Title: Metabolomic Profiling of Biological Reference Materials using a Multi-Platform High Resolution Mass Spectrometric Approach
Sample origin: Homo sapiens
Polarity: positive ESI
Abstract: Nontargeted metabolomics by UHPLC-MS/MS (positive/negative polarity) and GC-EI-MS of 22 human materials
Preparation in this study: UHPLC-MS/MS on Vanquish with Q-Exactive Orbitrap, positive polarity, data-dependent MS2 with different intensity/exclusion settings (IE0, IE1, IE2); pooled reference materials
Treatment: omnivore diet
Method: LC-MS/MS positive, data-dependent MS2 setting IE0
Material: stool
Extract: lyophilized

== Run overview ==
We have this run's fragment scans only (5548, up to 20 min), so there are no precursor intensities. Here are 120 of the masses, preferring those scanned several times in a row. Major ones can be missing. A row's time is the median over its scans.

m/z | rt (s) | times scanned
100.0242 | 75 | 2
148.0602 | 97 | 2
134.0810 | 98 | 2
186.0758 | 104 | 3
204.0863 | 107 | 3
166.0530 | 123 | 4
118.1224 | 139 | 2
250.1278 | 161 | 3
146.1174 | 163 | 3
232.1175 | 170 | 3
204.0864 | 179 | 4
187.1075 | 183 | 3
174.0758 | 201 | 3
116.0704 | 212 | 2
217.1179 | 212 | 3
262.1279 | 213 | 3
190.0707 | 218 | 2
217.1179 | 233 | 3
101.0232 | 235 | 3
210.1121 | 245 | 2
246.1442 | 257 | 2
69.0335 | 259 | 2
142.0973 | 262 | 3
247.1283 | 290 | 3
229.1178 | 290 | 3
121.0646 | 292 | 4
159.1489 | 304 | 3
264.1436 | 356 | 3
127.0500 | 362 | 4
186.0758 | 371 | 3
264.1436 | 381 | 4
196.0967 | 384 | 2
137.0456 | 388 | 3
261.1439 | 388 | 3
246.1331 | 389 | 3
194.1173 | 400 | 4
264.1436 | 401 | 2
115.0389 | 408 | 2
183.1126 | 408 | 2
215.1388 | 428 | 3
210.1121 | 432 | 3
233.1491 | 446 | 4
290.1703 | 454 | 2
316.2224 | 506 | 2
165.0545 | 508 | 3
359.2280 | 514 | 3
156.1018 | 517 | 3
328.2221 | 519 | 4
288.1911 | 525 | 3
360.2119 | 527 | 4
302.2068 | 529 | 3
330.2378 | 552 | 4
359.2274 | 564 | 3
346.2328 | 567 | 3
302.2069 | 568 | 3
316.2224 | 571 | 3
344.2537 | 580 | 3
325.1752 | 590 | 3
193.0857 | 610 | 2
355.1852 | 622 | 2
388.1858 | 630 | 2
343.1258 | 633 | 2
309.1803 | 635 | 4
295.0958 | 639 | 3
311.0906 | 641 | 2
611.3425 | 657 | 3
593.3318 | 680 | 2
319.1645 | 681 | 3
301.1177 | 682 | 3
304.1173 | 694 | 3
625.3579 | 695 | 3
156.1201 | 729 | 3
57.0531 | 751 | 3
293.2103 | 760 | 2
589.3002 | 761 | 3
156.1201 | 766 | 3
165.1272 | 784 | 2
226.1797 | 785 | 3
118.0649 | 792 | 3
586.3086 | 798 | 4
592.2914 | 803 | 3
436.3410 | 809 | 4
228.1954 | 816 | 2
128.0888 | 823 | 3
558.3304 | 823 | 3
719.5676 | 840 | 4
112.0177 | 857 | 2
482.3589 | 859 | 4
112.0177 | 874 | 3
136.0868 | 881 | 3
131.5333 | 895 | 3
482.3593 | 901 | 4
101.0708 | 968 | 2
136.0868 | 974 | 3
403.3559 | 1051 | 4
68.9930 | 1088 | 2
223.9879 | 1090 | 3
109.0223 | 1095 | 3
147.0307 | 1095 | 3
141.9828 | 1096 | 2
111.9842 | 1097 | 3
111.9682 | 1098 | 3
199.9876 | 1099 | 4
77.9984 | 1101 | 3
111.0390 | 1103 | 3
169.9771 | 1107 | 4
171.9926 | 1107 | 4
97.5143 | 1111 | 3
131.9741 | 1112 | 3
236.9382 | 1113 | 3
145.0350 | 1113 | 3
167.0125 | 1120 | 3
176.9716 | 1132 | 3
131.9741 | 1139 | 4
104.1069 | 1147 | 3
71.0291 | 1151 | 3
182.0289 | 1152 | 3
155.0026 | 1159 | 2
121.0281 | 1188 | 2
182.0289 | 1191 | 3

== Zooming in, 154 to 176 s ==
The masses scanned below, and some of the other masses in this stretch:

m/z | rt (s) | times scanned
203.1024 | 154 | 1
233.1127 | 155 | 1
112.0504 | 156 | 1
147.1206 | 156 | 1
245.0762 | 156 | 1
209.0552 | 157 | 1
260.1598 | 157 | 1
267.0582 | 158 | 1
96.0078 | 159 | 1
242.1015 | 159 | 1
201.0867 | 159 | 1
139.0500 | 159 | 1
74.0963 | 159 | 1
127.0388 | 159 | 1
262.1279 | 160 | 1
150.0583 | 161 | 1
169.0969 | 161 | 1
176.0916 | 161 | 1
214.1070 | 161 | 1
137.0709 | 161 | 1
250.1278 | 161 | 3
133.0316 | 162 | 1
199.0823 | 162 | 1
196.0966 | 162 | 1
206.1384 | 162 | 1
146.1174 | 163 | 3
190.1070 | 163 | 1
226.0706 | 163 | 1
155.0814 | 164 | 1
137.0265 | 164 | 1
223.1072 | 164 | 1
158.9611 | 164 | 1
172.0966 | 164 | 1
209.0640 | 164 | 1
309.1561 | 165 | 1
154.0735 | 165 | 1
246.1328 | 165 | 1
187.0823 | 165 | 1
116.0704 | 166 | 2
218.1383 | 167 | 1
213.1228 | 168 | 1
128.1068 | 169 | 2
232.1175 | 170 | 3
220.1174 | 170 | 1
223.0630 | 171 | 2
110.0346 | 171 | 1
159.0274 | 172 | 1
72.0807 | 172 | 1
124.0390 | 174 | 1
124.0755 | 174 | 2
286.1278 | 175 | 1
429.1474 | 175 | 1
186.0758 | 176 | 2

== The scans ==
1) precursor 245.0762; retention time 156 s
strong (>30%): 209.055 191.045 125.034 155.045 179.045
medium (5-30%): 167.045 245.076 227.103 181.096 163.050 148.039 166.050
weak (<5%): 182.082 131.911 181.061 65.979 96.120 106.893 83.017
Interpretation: [M+H]+, C9H12N2O6, c1(O)nc(O)ncc1C1OC(CO)C(O)C1O, Pseudouridine [level 2].
Annotated peaks: 125.034 C5H5N2O2+; 148.039 C8H6NO2+; 155.045 C6H7N2O3+; 163.050 C8H7N2O2+; 166.050 C8H8NO3+; 167.045 C7H7N2O3+; 179.045 C8H7N2O3+; 181.061 C8H9N2O3+; 191.045 C9H7N2O3+; 209.055 C9H9N2O4+; 245.076 precursor

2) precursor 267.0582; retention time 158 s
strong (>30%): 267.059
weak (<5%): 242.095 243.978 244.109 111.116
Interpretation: Elutes with scan 1, and together they fit one molecule, C9H12N2O6, as [M+H]+ there and [M+Na]+ here. So this ion is probably C9H12N2NaO6+.

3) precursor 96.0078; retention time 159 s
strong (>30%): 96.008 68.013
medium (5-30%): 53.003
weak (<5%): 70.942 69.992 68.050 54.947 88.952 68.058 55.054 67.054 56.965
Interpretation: Likely formula C4HNO2 ([M+H]+, ion C4H2NO2+). (p = 0.83).
Chance of each structure for C4HNO2 [M+H]+: prop-2-ynoyl isocyanate, C#CC(=O)N=C=O: 0.38; 3,4-didehydropyrrole-2,5-dione, O=C1C#CC(=O)N1: 0.04; none of these: 0.58
Annotated peaks: 53.003 C3HO+; 68.013 C3H2NO+; 69.992 C2NO2+; 96.008 precursor

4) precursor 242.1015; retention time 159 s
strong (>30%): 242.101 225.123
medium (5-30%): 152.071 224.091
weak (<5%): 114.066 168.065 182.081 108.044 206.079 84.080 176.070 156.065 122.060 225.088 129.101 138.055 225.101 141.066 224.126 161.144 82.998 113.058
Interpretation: Losses from the precursor: H2O to 224.091. Low-mass fragments fit 152.071 C8H10NO2+, 114.066 C4H8N3O+, 108.044 C6H6NO+, 84.080 C5H10N+.

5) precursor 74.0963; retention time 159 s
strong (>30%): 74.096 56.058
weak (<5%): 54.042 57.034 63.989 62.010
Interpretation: Ion formula C4H12N+; adduct and structure open.

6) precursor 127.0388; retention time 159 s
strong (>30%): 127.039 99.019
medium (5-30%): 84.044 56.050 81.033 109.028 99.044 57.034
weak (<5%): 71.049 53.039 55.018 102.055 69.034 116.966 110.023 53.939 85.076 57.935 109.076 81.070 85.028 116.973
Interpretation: Best ion formula, uncertain: C6H7O3+.

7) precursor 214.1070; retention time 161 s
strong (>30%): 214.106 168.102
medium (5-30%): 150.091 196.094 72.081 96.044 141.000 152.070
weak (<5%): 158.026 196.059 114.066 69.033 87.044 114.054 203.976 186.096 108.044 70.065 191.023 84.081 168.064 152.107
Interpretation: Ion formula C10H16NO4+; adduct and structure open. A better scan would help confirm this. (p = 0.98).
Annotated peaks: 69.033 C4H5O+; 72.081 C4H10N+; 87.044 C4H7O2+; 96.044 C5H6NO+; 114.054 C5H8NO2+; 150.091 C9H12NO+; 152.070 C8H10NO2+; 168.102 C9H14NO2+; 214.106 precursor

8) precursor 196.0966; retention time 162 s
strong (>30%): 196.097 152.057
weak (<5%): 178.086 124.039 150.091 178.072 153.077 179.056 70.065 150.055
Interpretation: Ion formula C10H14NO3+; adduct and structure open. A better scan would help confirm this.

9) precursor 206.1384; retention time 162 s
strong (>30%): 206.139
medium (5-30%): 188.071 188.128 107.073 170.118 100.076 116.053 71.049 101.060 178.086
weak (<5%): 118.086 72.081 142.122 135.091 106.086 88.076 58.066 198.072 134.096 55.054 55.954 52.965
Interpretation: Likely formula C9H19NO4 ([M+H]+, ion C9H20NO4+). (p = 0.93).
Chance of each structure for C9H19NO4 [M+H]+: 5-[(1,3-dihydroxy-2-methylpropan-2-yl)amino]pentanoic acid, CC(CO)(CO)NCCCCC(=O)O: 0.21; none of these: 0.79
Annotated peaks: 55.054 C4H7+; 58.066 C3H8N+; 71.049 C4H7O+; 72.081 C4H10N+; 88.076 C4H10NO+; 100.076 C5H10NO+; 101.060 C5H9O2+; 106.086 C4H12NO2+; 107.073 C7H9N+•; 118.086 C5H12NO2+; 134.096 C9H12N+; 142.122 C8H16NO+; 170.118 C9H16NO2+; 188.128 C9H18NO3+; 206.139 precursor

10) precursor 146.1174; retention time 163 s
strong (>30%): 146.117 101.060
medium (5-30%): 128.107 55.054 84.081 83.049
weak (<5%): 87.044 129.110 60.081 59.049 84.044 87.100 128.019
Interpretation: Ion formula C7H16NO2+; adduct and structure open. (p = 1.00).
Annotated peaks: 55.054 C4H7+; 59.049 C3H7O+; 60.081 C3H10N+; 83.049 C5H7O+; 84.044 C4H6NO+; 84.081 C5H10N+; 87.044 C4H7O2+; 101.060 C5H9O2+; 128.107 C7H14NO+; 146.117 precursor

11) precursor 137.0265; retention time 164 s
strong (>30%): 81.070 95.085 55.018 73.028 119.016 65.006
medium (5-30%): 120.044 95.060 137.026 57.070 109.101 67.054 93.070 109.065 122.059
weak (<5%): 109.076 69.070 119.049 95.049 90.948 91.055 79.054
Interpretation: Best ion formula, uncertain: C4H9O3S+. (p = 0.77).
Annotated peaks: 55.018 C3H3O+; 57.070 C4H9+; 65.006 CH5OS+; 73.028 C3H5O2+; 119.016 C4H7O2S+; 137.026 precursor

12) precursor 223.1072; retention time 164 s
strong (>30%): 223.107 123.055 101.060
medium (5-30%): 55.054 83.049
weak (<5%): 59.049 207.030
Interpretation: [M]+ of C11H15N2O3; a weak lead is 5-(3-carbamoylpyridin-1-ium-1-yl)pentanoic acid, NC(=O)c1ccc[n+](CCCCC(=O)O)c1 or something close to it. (p = 0.52).
Chance of each structure for C11H15N2O3 [M]+: 5-(3-carbamoylpyridin-1-ium-1-yl)pentanoic acid, NC(=O)c1ccc[n+](CCCCC(=O)O)c1: 0.48; 5-(4-carbamoylpyridin-1-ium-1-yl)pentanoic acid, NC(=O)c1cc[n+](CCCCC(=O)O)cc1: 0.12; none of these: 0.40
Annotated peaks: 55.054 C4H7+; 83.049 C5H7O+; 101.060 C5H9O2+; 123.055 C6H7N2O+; 223.107 precursor

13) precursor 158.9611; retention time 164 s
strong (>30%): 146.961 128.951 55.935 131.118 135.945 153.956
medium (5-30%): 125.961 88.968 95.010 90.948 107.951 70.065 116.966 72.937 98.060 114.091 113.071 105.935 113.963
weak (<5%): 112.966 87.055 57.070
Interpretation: Likely inorganic or metal-containing ion. (p = 0.80)

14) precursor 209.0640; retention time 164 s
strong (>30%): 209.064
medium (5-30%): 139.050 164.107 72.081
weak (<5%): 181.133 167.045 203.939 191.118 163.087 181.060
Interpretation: Ion formula C6H10N4NaO3+; adduct and structure open. This ion alone may not settle the call.

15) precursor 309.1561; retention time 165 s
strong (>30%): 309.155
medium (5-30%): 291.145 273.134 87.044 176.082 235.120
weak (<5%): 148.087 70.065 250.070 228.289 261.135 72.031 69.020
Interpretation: Best ion formula, uncertain: C14H21N4O4+. (p = 0.63).
Chance of each structure for C14H20N4O4 [M+H]+: 2,5-bis(2-hydroxyethylamino)-3,6-diaziridinylbenzoquinone, O=C1C(NCCO)=C(N2CC2)C(=O)C(NCCO)=C1N1CC1: 0.14; none of these: 0.86
Annotated peaks: 70.065 C4H8N+; 87.044 C4H7O2+; 148.087 C8H10N3+; 176.082 C9H10N3O+; 235.120 C11H15N4O2+; 261.135 C13H17N4O2+; 273.134 C14H17N4O2+; 291.145 C14H19N4O3+; 309.155 precursor

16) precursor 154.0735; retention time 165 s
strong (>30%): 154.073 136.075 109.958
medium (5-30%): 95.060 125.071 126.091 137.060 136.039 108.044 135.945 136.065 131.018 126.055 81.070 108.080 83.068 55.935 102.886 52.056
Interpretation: Low-mass fragments fit 126.055 C6H8NO2+, 125.071 C6H9N2O+, 108.080 C7H10N+, 95.060 C5H7N2+, 81.070 C6H9+.

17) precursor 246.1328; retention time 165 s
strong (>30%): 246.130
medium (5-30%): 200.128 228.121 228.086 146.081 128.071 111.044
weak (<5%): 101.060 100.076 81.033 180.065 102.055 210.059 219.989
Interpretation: Losses from the precursor: H2O to 228.121, CH2O2 to 200.128, C6H10O4 to 100.076. Low-mass fragments fit 146.081 C6H12NO3+, 128.071 C6H10NO2+, 111.044 C6H7O2+, 102.055 C4H8NO2+, 101.060 C5H9O2+, 100.076 C5H10NO+, 81.033 C5H5O+.

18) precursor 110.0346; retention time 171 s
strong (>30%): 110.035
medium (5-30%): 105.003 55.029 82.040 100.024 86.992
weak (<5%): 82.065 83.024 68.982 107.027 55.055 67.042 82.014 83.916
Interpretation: Ion formula C4H4N3O+; adduct and structure open. This ion alone may not settle the call.

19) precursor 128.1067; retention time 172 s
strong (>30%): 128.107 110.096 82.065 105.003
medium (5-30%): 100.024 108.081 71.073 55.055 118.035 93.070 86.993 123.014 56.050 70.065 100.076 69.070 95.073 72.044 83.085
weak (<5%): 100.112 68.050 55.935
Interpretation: Ion formula C7H14NO+; adduct and structure open. (p = 0.99).
Chance of each structure for C7H13NO [M+H]+: 3-imino-5-methylhexan-2-one, CC(=O)C(=N)CC(C)C: 0.11; 1-(pyrrolidin-1-yl)propan-2-one, CC(=O)CN1CCCC1: 0.03; none of these: 0.86
Annotated peaks: 55.055 C4H7+; 56.050 C3H6N+; 68.050 C4H6N+; 69.070 C5H9+; 70.065 C4H8N+; 72.044 C3H6NO+; 82.065 C5H8N+; 83.085 C6H11+; 93.070 C7H9+; 100.076 C5H10NO+; 100.112 C6H14N+; 110.096 C7H12N+; 128.107 precursor

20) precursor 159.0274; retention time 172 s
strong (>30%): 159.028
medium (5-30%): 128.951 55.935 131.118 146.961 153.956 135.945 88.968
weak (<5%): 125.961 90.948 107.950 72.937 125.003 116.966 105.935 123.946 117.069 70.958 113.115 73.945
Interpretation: Likely inorganic or metal-containing ion. (p = 0.80)

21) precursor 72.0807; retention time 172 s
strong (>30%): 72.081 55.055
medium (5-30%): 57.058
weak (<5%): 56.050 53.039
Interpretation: Ion formula C4H10N+; adduct and structure open. (p = 1.00).
Annotated peaks: 55.055 C4H7+; 56.050 C3H6N+; 72.081 precursor

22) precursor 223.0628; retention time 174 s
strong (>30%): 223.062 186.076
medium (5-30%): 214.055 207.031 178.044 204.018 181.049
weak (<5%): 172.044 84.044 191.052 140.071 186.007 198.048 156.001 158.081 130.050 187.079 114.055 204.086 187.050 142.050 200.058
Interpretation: Likely metal adduct ion. A better scan would help confirm this. (p = 0.94)

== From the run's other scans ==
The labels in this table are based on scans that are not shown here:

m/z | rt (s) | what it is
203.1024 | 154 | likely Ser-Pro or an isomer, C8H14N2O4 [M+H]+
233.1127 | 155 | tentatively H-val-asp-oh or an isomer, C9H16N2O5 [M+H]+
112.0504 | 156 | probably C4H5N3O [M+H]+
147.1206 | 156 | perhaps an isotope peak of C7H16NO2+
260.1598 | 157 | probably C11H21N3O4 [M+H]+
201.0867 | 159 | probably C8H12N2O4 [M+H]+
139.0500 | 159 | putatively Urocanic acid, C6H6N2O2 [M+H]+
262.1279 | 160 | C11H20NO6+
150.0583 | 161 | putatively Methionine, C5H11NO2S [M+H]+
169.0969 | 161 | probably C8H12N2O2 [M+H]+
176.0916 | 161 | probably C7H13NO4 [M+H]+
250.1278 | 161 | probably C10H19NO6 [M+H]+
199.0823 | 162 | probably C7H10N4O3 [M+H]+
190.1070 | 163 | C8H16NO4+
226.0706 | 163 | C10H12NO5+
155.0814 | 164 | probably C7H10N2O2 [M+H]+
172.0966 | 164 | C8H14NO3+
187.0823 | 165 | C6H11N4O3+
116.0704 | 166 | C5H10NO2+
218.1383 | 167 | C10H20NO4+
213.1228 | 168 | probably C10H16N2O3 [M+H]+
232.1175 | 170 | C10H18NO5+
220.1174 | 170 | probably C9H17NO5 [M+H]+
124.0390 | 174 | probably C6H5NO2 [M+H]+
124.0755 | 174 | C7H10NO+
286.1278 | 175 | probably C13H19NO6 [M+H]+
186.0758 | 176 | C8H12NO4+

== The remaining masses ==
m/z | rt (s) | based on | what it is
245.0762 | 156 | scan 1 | putatively Pseudouridine, C9H12N2O6 [M+H]+
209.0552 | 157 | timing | probably [M+H-2H2O]+ of the molecule that gives 245.0762 (putatively Pseudouridine)
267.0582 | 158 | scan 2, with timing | probably [M+Na]+ of the molecule that gives 245.0762 (putatively Pseudouridine)
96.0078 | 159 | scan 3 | probably C4HNO2 [M+H]+
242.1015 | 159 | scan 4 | unassigned
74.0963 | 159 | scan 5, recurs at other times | probably C4H12N+ (perhaps background, or a peak's tail)
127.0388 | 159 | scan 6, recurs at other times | tentatively C6H7O3+ (perhaps background, or a peak's tail)
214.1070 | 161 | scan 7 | probably C10H16NO4+
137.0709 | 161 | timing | probably [M+H-H2O]+ of the molecule that gives 155.0814 (C7H10N2O2)
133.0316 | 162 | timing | probably [M+H-NH3]+ of the molecule that gives 150.0583 (putatively Methionine)
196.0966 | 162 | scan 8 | probably C10H14NO3+
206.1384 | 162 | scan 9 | probably C9H19NO4 [M+H]+
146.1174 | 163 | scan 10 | C7H16NO2+
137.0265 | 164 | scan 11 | tentatively C4H9O3S+
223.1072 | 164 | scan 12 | tentatively 5-(3-carbamoylpyridin-1-ium-1-yl)pentanoic acid or an isomer, C11H15N2O3 [M]+
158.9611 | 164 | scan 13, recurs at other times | probably an inorganic or metal-containing ion (perhaps background, or a peak's tail)
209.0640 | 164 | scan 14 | probably C6H10N4NaO3+
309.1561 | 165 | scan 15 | tentatively C14H21N4O4+
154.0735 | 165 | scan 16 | unassigned
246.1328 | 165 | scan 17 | unassigned
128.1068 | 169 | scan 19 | C7H14NO+
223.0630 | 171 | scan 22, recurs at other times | probably a metal adduct ion (perhaps background, or a peak's tail)
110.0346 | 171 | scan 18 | probably C4H4N3O+
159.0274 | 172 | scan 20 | probably an inorganic or metal-containing ion
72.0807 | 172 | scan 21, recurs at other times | C4H10N+ (perhaps background, or a peak's tail)
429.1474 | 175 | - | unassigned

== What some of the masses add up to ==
- At 156 s, 3 masses probably come from one molecule, putatively Pseudouridine (C9H12N2O6): 245.0762 [M+H]+, 267.0582 [M+Na]+ and 209.0552 [M+H-2H2O]+.
- At 161 s, 2 masses probably come from one molecule, putatively Methionine (C5H11NO2S): 150.0583 [M+H]+ and 133.0316 [M+H-NH3]+.
- At 164 s, 2 masses probably come from one molecule, C7H10N2O2: 155.0814 [M+H]+ and 137.0709 [M+H-H2O]+.